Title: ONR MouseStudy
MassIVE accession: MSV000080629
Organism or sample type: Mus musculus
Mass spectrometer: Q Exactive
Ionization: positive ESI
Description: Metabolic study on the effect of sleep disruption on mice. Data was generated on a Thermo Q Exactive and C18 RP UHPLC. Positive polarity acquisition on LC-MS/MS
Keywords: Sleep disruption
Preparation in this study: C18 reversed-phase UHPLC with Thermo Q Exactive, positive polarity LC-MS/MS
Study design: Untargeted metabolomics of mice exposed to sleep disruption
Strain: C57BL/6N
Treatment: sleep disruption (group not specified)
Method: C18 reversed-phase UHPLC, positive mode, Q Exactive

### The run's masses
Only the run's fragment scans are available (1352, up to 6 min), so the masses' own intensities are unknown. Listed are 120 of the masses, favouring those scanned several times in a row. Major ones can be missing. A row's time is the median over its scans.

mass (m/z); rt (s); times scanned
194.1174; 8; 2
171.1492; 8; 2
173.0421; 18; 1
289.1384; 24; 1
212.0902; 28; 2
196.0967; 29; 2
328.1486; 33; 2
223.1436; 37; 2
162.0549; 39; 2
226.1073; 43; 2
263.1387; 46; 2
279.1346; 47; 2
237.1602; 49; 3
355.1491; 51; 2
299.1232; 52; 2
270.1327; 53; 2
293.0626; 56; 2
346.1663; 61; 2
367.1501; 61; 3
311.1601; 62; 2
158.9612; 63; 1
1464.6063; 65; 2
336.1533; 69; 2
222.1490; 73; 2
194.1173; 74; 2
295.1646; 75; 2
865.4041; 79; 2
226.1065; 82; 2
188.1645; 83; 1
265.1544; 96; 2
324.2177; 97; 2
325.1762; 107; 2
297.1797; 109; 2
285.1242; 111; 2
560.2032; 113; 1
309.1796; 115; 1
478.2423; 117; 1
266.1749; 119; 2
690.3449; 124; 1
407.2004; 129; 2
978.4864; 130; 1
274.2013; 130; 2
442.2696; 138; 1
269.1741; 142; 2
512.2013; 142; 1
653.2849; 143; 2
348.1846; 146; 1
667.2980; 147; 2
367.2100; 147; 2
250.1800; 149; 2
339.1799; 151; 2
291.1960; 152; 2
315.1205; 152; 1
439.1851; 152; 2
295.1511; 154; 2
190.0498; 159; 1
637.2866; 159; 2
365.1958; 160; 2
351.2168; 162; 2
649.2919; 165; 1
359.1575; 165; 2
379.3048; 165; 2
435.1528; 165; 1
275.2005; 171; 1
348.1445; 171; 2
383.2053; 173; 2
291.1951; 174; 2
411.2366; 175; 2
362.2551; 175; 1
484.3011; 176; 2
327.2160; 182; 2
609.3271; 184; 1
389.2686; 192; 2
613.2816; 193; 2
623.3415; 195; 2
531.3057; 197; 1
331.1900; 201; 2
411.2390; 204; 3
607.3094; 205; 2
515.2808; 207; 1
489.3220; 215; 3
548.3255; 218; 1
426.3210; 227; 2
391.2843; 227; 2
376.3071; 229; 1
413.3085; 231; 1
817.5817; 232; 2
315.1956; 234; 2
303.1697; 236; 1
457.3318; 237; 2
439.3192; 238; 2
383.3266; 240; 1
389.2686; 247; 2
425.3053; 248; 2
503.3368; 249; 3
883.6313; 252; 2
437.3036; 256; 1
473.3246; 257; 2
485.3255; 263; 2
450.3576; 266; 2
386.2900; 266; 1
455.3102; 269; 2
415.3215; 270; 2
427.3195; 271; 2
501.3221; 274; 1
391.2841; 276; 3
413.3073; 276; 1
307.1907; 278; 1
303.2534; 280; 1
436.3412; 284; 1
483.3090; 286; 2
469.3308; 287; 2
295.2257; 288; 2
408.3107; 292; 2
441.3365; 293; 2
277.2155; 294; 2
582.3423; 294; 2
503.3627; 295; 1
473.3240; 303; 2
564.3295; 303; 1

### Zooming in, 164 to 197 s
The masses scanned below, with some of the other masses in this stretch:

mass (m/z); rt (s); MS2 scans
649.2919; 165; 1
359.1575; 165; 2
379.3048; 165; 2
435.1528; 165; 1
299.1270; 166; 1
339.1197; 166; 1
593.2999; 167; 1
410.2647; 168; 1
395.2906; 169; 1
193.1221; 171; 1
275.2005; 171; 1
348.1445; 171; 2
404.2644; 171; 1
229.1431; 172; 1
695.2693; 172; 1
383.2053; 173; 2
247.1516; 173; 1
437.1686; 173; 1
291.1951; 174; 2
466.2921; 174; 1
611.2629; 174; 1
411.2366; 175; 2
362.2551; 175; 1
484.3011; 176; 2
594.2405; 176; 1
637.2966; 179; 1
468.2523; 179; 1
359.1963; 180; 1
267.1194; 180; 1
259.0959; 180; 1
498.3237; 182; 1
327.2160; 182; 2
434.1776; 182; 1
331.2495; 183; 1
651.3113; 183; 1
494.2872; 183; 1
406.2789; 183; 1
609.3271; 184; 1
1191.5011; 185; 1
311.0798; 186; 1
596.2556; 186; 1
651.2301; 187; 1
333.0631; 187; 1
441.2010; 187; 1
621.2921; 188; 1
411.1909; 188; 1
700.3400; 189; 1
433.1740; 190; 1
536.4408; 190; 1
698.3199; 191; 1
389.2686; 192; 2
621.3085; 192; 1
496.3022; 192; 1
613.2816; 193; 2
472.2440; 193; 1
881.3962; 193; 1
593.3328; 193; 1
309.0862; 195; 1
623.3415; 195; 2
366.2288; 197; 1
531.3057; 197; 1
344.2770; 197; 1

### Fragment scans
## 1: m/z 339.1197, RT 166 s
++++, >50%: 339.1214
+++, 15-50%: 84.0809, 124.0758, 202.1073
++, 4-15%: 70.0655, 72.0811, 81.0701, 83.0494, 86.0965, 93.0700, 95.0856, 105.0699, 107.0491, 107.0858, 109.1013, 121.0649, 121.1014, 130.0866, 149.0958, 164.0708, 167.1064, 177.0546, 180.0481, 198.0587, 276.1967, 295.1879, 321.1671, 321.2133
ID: Small ions: 130.0866 C6H12NO2+, 109.1013 C8H13+, 107.0858 C8H11+, 105.0699 C8H9+, 95.0856 C7H11+, 93.0700 C7H9+, 86.0965 C5H12N+, 84.0809 C5H10N+, 83.0494 C5H7O+, 81.0701 C6H9+, 72.0811 C4H10N+, 70.0655 C4H8N+.

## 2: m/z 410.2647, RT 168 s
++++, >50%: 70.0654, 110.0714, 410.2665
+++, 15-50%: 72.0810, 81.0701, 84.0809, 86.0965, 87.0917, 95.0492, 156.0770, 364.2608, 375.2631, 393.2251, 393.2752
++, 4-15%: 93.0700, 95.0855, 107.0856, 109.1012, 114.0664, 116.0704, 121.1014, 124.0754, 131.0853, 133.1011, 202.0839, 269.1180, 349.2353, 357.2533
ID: Tentative composition C21H36N3O5+. This ion alone may not settle the call. Confidence 0.54.
Fragment ions: 70.0654 C4H8N+; 72.0810 C4H10N+; 81.0701 C6H9+; 84.0809 C5H10N+; 86.0965 C5H12N+; 87.0917 C4H11N2+; 93.0700 C7H9+; 95.0492 C6H7O+; 95.0855 C7H11+; 107.0856 C8H11+; 109.1012 C8H13+; 110.0714 C5H8N3+; 114.0664 C4H8N3O+; 116.0704 C5H10NO2+; 124.0754 C7H10NO+; 131.0853 C10H11+; 156.0770 C6H10N3O2+; 364.2608 C20H34N3O3+; 410.2665 C21H36N3O5+ (precursor)

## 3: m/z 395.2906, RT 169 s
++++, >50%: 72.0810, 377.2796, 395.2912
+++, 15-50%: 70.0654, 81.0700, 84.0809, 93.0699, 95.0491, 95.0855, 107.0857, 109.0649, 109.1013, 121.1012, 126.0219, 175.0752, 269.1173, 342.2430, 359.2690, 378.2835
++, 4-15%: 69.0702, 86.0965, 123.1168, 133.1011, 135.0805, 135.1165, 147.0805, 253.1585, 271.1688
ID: Tentative composition C22H39N2O4+. Confidence 0.77.
Fragment ions: 69.0702 C5H9+; 70.0654 C4H8N+; 72.0810 C4H10N+; 81.0700 C6H9+; 84.0809 C5H10N+; 86.0965 C5H12N+; 93.0699 C7H9+; 95.0491 C6H7O+; 95.0855 C7H11+; 107.0857 C8H11+; 109.0649 C7H9O+; 109.1013 C8H13+; 123.1168 C9H15+; 135.0805 C9H11O+; 135.1165 C10H15+; 147.0805 C10H11O+; 175.0752 C11H11O2+; 342.2430 C22H32NO2+; 359.2690 C22H35N2O2+; 377.2796 C22H37N2O3+; 395.2912 C22H39N2O4+ (precursor)

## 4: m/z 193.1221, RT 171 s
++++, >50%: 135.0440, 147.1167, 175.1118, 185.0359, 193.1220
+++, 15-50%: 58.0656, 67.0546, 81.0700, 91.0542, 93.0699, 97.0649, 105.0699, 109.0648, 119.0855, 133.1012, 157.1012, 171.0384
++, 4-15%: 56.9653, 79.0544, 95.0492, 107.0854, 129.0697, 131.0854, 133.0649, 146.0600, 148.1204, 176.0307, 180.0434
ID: Ion formula C12H17O2+; adduct and structure open. Confidence 1.00.
Fragment ions: 67.0546 C5H7+; 79.0544 C6H7+; 81.0700 C6H9+; 91.0542 C7H7+; 93.0699 C7H9+; 95.0492 C6H7O+; 97.0649 C6H9O+; 105.0699 C8H9+; 107.0854 C8H11+; 109.0648 C7H9O+; 119.0855 C9H11+; 129.0697 C10H9+; 131.0854 C10H11+; 133.0649 C9H9O+; 135.0440 C8H7O2+; 147.1167 C11H15+; 157.1012 C12H13+; 175.1118 C12H15O+; 193.1220 C12H17O2+ (precursor)

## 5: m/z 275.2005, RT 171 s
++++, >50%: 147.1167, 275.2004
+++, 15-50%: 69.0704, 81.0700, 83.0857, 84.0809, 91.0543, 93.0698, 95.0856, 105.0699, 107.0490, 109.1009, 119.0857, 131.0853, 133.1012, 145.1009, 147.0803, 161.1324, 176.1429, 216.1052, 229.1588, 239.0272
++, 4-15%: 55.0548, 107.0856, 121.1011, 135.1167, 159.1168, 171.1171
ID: Precursor loses C2H6O to 229.1588. Small ions: 171.1171 C13H15+, 161.1324 C12H17+, 159.1168 C12H15+, 147.1167 C11H15+, 145.1009 C11H13+, 135.1167 C10H15+, 131.0853 C10H11+, 119.0857 C9H11+, 109.1009 C8H13+, 107.0856 C8H11+, 105.0699 C8H9+, 95.0856 C7H11+, 93.0698 C7H9+, 91.0543 C7H7+, 84.0809 C5H10N+, 83.0857 C6H11+, 81.0700 C6H9+, 69.0704 C5H9+, 55.0548 C4H7+.

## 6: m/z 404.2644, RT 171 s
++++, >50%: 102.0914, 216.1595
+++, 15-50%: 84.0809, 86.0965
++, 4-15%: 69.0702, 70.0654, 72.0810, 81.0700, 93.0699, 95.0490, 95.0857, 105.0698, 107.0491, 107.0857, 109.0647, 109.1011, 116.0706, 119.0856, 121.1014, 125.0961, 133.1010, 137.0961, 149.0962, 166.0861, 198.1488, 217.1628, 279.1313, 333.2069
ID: Tentative composition C20H38NO7+. Confidence 0.89.
Fragment ions: 69.0702 C5H9+; 81.0700 C6H9+; 93.0699 C7H9+; 95.0490 C6H7O+; 95.0857 C7H11+; 105.0698 C8H9+; 107.0491 C7H7O+; 107.0857 C8H11+; 109.0647 C7H9O+; 109.1011 C8H13+; 119.0856 C9H11+; 125.0961 C8H13O+; 137.0961 C9H13O+; 149.0962 C10H13O+; 166.0861 C9H12NO2+; 198.1488 C11H20NO2+; 216.1595 C11H22NO3+; 333.2069 C20H29O4+

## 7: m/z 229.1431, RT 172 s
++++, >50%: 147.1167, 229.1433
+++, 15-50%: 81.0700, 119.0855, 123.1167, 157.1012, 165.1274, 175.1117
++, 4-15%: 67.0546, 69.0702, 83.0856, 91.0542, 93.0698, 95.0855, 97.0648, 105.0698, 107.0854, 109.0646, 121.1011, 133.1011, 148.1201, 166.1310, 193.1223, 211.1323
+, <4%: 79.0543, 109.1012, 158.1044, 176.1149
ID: FA 12:2;O2, C12H20O4, [M+H]+ (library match).
Fragment ions: 67.0546 C5H7+; 69.0702 C5H9+; 79.0543 C6H7+; 81.0700 C6H9+; 83.0856 C6H11+; 91.0542 C7H7+; 93.0698 C7H9+; 95.0855 C7H11+; 97.0648 C6H9O+; 105.0698 C8H9+; 107.0854 C8H11+; 109.0646 C7H9O+; 109.1012 C8H13+; 119.0855 C9H11+; 123.1167 C9H15+; 147.1167 C11H15+; 157.1012 C12H13+; 165.1274 C11H17O+; 175.1117 C12H15O+; 193.1223 C12H17O2+; 229.1433 C12H21O4+ (precursor)

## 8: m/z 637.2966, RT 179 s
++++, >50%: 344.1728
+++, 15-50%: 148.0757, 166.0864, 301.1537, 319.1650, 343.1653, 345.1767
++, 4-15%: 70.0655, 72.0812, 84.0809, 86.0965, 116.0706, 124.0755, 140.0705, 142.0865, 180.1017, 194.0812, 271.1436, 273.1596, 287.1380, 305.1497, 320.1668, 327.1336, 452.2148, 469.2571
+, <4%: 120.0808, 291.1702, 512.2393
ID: Small ions: 116.0706 C5H10NO2+, 86.0965 C5H12N+, 84.0809 C5H10N+, 72.0812 C4H10N+, 70.0655 C4H8N+. Tentative formulas, best first: C31H45N2O12+ 0.09.

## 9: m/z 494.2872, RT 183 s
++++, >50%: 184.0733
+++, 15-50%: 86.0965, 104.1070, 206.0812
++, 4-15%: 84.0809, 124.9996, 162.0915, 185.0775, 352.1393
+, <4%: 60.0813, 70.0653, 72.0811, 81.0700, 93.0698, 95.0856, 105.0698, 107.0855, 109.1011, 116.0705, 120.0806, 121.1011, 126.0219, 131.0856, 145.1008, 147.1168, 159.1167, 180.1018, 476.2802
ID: Ion C23H45NO8P+, likely [M+H]+ of C23H44NO8P; structure open. Confidence 0.78. Likely class: Glycerophospholipids.
Fragment ions: 84.0809 C5H10N+; 86.0965 C5H12N+; 104.1070 C5H14NO+; 124.9996 C2H6O4P+; 162.0915 C10H12NO+; 184.0733 C5H15NO4P+; 206.0812 C11H12NO3+

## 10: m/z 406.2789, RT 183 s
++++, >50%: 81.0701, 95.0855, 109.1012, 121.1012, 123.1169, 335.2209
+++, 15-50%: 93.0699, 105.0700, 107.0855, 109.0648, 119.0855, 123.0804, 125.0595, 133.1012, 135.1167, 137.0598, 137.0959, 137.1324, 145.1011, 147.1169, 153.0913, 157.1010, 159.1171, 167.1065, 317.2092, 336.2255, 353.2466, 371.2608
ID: Ion C20H40NO7+, likely [M+NH4]+ of C20H36O7; structure open. Confidence 0.76.
Fragment ions: 81.0701 C6H9+; 93.0699 C7H9+; 95.0855 C7H11+; 105.0700 C8H9+; 107.0855 C8H11+; 109.0648 C7H9O+; 109.1012 C8H13+; 119.0855 C9H11+; 123.0804 C8H11O+; 123.1169 C9H15+; 125.0595 C7H9O2+; 135.1167 C10H15+; 137.0598 C8H9O2+; 137.0959 C9H13O+; 137.1324 C10H17+; 145.1011 C11H13+; 147.1169 C11H15+; 153.0913 C9H13O2+; 157.1010 C12H13+; 159.1171 C12H15+; 167.1065 C10H15O2+; 317.2092 C20H29O3+; 335.2209 C20H31O4+

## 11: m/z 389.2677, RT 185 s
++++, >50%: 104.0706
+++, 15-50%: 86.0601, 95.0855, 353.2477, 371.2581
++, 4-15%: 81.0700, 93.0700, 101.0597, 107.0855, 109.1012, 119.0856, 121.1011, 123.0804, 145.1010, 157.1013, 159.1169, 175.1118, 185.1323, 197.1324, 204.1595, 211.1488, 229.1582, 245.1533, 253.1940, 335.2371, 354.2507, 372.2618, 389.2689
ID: Ion formula C24H37O4+; adduct and structure open.

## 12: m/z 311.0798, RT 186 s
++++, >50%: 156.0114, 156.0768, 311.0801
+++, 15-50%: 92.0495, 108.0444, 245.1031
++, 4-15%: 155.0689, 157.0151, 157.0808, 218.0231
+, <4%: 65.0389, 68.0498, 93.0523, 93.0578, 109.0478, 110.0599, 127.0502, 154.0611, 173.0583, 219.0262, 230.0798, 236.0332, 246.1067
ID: Putatively Sulfadimethoxine (C12H14N4O4S, [M+H]+): COc1cc(NS(=O)(=O)c2ccc(N)cc2)nc(OC)n1 Alternative with the same formula: Sulfadoxine (COc1ncnc(NS(=O)(=O)c2ccc(N)cc2)c1OC). Compound class: Benzenoids > Benzene and substituted derivatives.
Fragment ions: 65.0389 C5H5+; 92.0495 C6H6N+; 108.0444 C6H6NO+; 110.0599 C6H8NO+; 127.0502 C5H7N2O2+; 154.0611 C6H8N3O2+; 156.0114 C6H6NO2S+; 156.0768 C6H10N3O2+; 218.0231 C6H8N3O4S+; 245.1031 C12H13N4O2+; 311.0801 C12H15N4O4S+ (precursor)

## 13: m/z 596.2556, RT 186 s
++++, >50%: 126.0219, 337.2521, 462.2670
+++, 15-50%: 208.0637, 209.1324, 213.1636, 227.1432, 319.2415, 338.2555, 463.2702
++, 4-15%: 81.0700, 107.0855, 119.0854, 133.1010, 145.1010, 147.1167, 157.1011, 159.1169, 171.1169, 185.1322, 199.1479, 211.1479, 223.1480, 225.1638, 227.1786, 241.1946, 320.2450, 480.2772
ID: Tentatively 3-Sulfocholyltaurine, CC(CCC(=O)NCCS(=O)(=O)O)C1CCC2C3C(O)CC4CC(OS(=O)(=O)O)CCC4(C)C3CC(O)C12C or a related isomer (C26H45NO10S2, [M+H]+). Confidence 0.52. Likely class: Steroids and steroid derivatives.
Fragment ions: 81.0700 C6H9+; 107.0855 C8H11+; 119.0854 C9H11+; 126.0219 C2H8NO3S+; 145.1010 C11H13+; 147.1167 C11H15+; 157.1011 C12H13+; 159.1169 C12H15+; 171.1169 C13H15+; 185.1322 C14H17+; 199.1479 C15H19+; 208.0637 C7H14NO4S+; 209.1324 C16H17+; 211.1479 C16H19+; 213.1636 C16H21+; 223.1480 C17H19+; 225.1638 C17H21+; 227.1432 C16H19O+; 227.1786 C17H23+; 241.1946 C18H25+; 319.2415 C24H31+; 337.2521 C24H33O+; 462.2670 C22H40NO9+
Possible structures for C26H45NO10S2 [M+H]+ (probability): 3-Sulfocholyltaurine, CC(CCC(=O)NCCS(=O)(=O)O)C1CCC2C3C(O)CC4CC(OS(=O)(=O)O)CCC4(C)C3CC(O)C12C: 40%; CC(CCC(=O)NCCS(=O)(=O)O)C1CCC2C3C(OS(=O)(=O)O)CC4CC(O)CCC4(C)C3CC(O)C12C: 13%; CC(CCC(=O)NCCS(=O)(=O)O)C1CCC2C3C(OS(=O)(=O)O)C(O)C4CC(O)CCC4(C)C3CCC12C: 6%; none of these: 41%

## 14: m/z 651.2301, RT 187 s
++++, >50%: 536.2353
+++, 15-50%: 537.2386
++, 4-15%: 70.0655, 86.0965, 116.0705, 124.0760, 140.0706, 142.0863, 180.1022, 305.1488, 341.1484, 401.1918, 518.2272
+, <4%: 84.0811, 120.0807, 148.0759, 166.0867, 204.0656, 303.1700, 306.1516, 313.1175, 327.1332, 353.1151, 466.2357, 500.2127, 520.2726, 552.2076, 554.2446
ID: Small ions: 124.0760 C7H10NO+, 116.0705 C5H10NO2+, 86.0965 C5H12N+, 70.0655 C4H8N+.

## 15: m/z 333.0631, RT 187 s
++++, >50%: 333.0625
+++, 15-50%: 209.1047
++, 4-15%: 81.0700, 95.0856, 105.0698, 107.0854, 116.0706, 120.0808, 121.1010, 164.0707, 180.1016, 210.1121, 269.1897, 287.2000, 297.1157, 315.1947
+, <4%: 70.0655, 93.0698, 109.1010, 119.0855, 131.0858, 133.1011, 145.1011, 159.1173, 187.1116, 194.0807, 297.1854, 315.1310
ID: Elutes with scan 12, and the two masses fit one molecule, C12H14N4O4S, as [M+H]+ there and [M+Na]+ here. The ion is then C12H14N4NaO4S+.
Fragment ions: 70.0655 C4H8N+; 81.0700 C6H9+; 93.0698 C7H9+; 95.0856 C7H11+; 105.0698 C8H9+; 107.0854 C8H11+; 109.1010 C8H13+; 116.0706 C5H10NO2+; 119.0855 C9H11+; 120.0808 C8H10N+; 131.0858 C10H11+; 164.0707 C9H10NO2+; 180.1016 C10H14NO2+; 194.0807 C10H12NO3+; 210.1121 C9H14N4O2+•; 333.0625 C12H14N4NaO4S+ (precursor)

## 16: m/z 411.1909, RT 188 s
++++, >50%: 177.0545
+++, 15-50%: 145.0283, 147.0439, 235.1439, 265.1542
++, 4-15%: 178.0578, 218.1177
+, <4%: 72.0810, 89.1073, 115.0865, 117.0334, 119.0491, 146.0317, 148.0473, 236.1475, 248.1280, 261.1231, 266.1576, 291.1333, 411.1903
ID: [M+H]+ of C23H26N2O5, probably COc1cc(C=CC(=O)NCCCCNC(=O)C=Cc2ccc(O)cc2)ccc1O. Confidence 0.72. Likely class: Cinnamic acids and derivatives.
Fragment ions: 145.0283 C9H5O2+; 147.0439 C9H7O2+ coumaroyl acylium; 177.0545 C10H9O3+ feruloyl acylium; 218.1177 C13H16NO2+; 235.1439 C13H19N2O2+; 265.1542 C14H21N2O3+; 411.1903 C23H27N2O5+ (precursor)
Possible structures for C23H26N2O5 [M+H]+ (probability): COc1cc(C=CC(=O)NCCCCNC(=O)C=Cc2ccc(O)cc2)ccc1O: 72%; Coumaroyl feruloylputrescine, COc1cc(C=CC(=O)N(CCCCN)C(=O)C=Cc2ccc(O)cc2)ccc1O: 4%; none of these: 24%

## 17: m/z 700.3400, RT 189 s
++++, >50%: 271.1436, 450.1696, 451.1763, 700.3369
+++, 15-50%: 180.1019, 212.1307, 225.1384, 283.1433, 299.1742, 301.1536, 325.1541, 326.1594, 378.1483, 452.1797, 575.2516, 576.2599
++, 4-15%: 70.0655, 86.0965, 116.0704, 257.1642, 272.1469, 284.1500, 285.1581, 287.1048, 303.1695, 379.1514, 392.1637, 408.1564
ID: Small ions: 116.0704 C5H10NO2+, 86.0965 C5H12N+, 70.0655 C4H8N+.

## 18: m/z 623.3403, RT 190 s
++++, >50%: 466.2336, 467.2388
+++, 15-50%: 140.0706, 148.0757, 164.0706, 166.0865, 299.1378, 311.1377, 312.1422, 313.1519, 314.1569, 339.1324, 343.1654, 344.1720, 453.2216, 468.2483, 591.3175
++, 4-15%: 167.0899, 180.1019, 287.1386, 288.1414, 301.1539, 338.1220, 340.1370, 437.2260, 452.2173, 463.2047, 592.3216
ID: Tentative composition C34H47N4O7+. This scan alone may not settle the call. Confidence 0.69.
Fragment ions: 140.0706 C7H10NO2+; 148.0757 C9H10NO+; 164.0706 C9H10NO2+; 166.0865 C9H12NO2+; 180.1019 C10H14NO2+; 287.1386 C16H19N2O3+; 288.1414 C11H20N4O5+•; 299.1378 C17H19N2O3+; 301.1539 C17H21N2O3+; 311.1377 C18H19N2O3+; 312.1422 C13H20N4O5+•; 314.1569 C13H22N4O5+•; 339.1324 C19H19N2O4+; 343.1654 C19H23N2O4+; 344.1720 C16H26NO7+; 437.2260 C22H33N2O7+; 452.2173 C25H30N3O5+; 466.2336 C26H32N3O5+; 467.2388 C26H33N3O5+•; 468.2483 C26H34N3O5+; 591.3175 C33H43N4O6+

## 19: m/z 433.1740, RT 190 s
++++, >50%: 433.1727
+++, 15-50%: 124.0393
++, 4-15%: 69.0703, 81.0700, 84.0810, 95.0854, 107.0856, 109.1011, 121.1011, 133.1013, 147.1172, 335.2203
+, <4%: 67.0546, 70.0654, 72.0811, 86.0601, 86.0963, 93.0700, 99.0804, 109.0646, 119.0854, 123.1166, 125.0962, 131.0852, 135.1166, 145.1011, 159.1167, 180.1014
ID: Comes out with scan 16, and the two masses fit one molecule, C23H26N2O5, as [M+H]+ there and [M+Na]+ here. [M+Na]+ of C23H26N2O5; best candidate, uncertain: COc1cc(C=CC(=O)NCCCCNC(=O)C=Cc2ccc(O)cc2)ccc1O. Confidence 0.64. Likely class: Cinnamic acids and derivatives. This ion alone may not settle the call.
Fragment ions: 67.0546 C5H7+; 69.0703 C5H9+; 70.0654 C4H8N+; 72.0811 C4H10N+; 81.0700 C6H9+; 84.0810 C5H10N+; 86.0601 C4H8NO+; 86.0963 C5H12N+; 93.0700 C7H9+; 95.0854 C7H11+; 99.0804 C6H11O+; 107.0856 C8H11+; 109.0646 C7H9O+; 109.1011 C8H13+; 119.0854 C9H11+; 123.1166 C9H15+; 124.0393 C6H6NO2+; 125.0962 C8H13O+; 131.0852 C10H11+; 135.1166 C10H15+; 145.1011 C11H13+; 147.1172 C11H15+; 159.1167 C12H15+; 180.1014 C10H14NO2+; 433.1727 C23H26N2NaO5+ (precursor)

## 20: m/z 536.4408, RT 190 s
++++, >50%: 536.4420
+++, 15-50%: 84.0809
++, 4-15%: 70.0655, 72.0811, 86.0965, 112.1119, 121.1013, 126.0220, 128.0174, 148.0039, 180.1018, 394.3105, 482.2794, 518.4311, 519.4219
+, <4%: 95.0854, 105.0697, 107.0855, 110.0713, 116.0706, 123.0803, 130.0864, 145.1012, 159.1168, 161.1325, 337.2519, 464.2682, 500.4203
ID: Ion C31H58N3O4+, likely [M+H]+ of C31H57N3O4; structure open. Confidence 0.81. Likely class: Steroids and steroid derivatives. This scan alone may not settle the call.
Fragment ions: 70.0655 C4H8N+; 72.0811 C4H10N+; 84.0809 C5H10N+; 86.0965 C5H12N+; 95.0854 C7H11+; 105.0697 C8H9+; 107.0855 C8H11+; 110.0713 C5H8N3+; 112.1119 C7H14N+; 116.0706 C5H10NO2+; 123.0803 C8H11O+; 130.0864 C6H12NO2+; 145.1012 C11H13+; 159.1168 C12H15+; 161.1325 C12H17+; 180.1018 C10H14NO2+; 500.4203 C31H54N3O2+; 518.4311 C31H56N3O3+; 536.4420 C31H58N3O4+ (precursor)

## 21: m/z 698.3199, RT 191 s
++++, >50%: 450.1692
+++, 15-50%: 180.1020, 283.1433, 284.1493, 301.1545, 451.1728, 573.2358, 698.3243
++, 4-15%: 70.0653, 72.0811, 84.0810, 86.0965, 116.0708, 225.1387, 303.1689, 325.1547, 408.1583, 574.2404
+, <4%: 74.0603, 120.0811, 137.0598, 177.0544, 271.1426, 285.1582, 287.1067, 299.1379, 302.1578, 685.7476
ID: Ion C35H48N5O8S+, likely [M+H]+ of C35H47N5O8S; structure open. This scan alone may not settle the call. Confidence 0.77.
Fragment ions: 70.0653 C4H8N+; 72.0811 C4H10N+; 84.0810 C5H10N+; 86.0965 C5H12N+; 116.0708 C5H10NO2+; 180.1020 C10H14NO2+; 408.1583 C19H26N3O5S+; 450.1692 C21H28N3O6S+; 573.2358 C28H37N4O7S+; 698.3243 C35H48N5O8S+ (precursor)

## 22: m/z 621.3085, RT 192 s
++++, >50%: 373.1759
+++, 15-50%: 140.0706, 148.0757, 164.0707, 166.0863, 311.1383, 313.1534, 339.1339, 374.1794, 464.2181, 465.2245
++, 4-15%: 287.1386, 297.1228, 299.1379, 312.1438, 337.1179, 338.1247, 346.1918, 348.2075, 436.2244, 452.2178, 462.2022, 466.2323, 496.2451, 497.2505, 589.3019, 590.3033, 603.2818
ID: Tentative formulas, best first: C37H41N4O5+ 0.09.

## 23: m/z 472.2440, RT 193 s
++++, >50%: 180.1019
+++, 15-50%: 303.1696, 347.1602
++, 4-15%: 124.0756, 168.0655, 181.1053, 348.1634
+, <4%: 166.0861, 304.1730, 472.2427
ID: Tentative composition C25H34N3O6+. This ion alone may not settle the call. Confidence 0.50.
Fragment ions: 124.0756 C7H10NO+; 168.0655 C8H10NO3+; 180.1019 C10H14NO2+; 303.1696 C17H23N2O3+; 347.1602 C18H23N2O5+; 472.2427 C25H34N3O6+ (precursor)

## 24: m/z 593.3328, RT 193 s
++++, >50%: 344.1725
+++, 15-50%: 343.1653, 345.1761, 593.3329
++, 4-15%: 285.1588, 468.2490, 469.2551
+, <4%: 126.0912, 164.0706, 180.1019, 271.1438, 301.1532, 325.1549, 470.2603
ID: Ion C33H45N4O6+, likely [M+H]+ of C33H44N4O6; structure open. Confidence 0.74.
Fragment ions: 285.1588 C17H21N2O2+; 343.1653 C19H23N2O4+; 344.1725 C19H24N2O4+•; 468.2490 C26H34N3O5+; 593.3329 C33H45N4O6+ (precursor)
Possible structures for C33H44N4O6 [M+H]+ (probability): CCC1=C(C)C(Cc2[nH]c(C=C3N=C(CC4NC(=O)C(C)C4CC)C(C)=C3CCC(=O)O)c(CCC(=O)O)c2C)NC1=O (in silico): 16%; none of these: 84%

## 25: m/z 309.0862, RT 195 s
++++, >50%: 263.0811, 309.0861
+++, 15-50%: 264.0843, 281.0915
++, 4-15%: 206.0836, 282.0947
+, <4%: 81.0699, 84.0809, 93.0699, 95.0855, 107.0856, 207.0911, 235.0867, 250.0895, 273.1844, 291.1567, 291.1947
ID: [M+H]+ of C17H12N2O4, probably Flazin, O=C(O)c1cc2c([nH]c3ccccc32)c(-c2ccc(CO)o2)n1. Confidence 0.75.
Fragment ions: 263.0811 C16H11N2O2+; 281.0915 C16H13N2O3+; 309.0861 C17H13N2O4+ (precursor)
Possible structures for C17H12N2O4 [M+H]+ (probability): Flazin, O=C(O)c1cc2c([nH]c3ccccc32)c(-c2ccc(CO)o2)n1: 75%; none of these: 25%

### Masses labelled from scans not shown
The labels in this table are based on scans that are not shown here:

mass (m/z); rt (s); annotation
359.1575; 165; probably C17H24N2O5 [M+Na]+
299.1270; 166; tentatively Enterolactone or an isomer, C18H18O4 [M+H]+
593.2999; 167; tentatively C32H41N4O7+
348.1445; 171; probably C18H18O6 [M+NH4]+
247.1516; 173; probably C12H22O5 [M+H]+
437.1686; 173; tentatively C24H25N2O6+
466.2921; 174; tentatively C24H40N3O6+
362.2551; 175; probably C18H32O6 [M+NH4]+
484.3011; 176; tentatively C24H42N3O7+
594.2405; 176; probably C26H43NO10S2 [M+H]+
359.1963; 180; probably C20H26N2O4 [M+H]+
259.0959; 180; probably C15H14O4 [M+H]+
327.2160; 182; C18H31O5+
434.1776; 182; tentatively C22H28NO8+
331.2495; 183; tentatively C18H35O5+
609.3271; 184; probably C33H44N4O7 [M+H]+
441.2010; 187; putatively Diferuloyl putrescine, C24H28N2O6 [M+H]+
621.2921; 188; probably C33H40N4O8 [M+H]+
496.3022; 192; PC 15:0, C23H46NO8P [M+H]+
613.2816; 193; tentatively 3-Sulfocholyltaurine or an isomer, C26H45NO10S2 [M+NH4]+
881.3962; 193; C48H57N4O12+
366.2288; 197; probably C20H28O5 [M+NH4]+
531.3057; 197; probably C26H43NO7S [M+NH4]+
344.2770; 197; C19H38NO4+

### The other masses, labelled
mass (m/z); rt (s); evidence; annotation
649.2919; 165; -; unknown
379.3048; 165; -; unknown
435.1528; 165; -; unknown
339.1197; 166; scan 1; unknown
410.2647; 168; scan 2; tentatively C21H36N3O5+
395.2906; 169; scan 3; tentatively C22H39N2O4+
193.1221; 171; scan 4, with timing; probably [M+H-2H2O]+ of the molecule that gives 229.1431 (putatively FA 12:2;O2)
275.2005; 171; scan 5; unknown
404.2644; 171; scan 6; tentatively C20H38NO7+
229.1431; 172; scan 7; putatively FA 12:2;O2, C12H20O4 [M+H]+
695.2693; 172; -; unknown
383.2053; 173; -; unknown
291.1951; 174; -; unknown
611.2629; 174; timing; probably [M+NH4]+ of the molecule that gives 594.2405 (C26H43NO10S2)
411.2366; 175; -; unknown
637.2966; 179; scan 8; unknown
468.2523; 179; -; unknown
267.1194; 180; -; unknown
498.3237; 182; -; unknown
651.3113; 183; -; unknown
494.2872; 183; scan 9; probably C23H44NO8P [M+H]+
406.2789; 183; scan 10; probably C20H36O7 [M+NH4]+
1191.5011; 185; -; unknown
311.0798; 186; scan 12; putatively Sulfadimethoxine or an isomer, C12H14N4O4S [M+H]+, often an added standard
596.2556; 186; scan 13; tentatively 3-Sulfocholyltaurine or an isomer, C26H45NO10S2 [M+H]+
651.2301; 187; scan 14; unknown
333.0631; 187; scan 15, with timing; probably [M+Na]+ of the molecule that gives 311.0798 (putatively Sulfadimethoxine or an isomer), often an added standard
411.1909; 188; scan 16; likely COc1cc(C=CC(=O)NCCCCNC(=O)C=Cc2ccc(O)cc2)ccc1O, C23H26N2O5 [M+H]+
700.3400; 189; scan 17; unknown
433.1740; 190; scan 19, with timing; probably [M+Na]+ of the molecule that gives 411.1909 (C23H26N2O5)
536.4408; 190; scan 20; probably C31H57N3O4 [M+H]+
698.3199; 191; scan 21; probably C35H47N5O8S [M+H]+
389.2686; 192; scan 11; probably C24H37O4+
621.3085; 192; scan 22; unknown
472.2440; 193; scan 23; tentatively C25H34N3O6+
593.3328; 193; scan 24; probably C33H44N4O6 [M+H]+
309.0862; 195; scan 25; likely Flazin, C17H12N2O4 [M+H]+
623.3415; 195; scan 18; tentatively C34H47N4O7+

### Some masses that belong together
- At 172 s, 2 masses probably come from one molecule, putatively FA 12:2;O2 (C12H20O4): 229.1431 [M+H]+ and 193.1221 [M+H-2H2O]+.
- At 176 s, 2 masses probably come from one molecule, C26H43NO10S2: 594.2405 [M+H]+ and 611.2629 [M+NH4]+.
- At 186 s, 2 masses probably come from one molecule, putatively Sulfadimethoxine or an isomer (C12H14N4O4S), often an added standard: 311.0798 [M+H]+ and 333.0631 [M+Na]+.
- At 188 s, 2 masses probably come from one molecule, likely COc1cc(C=CC(=O)NCCCCNC(=O)C=Cc2ccc(O)cc2)ccc1O (C23H26N2O5): 411.1909 [M+H]+ and 433.1740 [M+Na]+.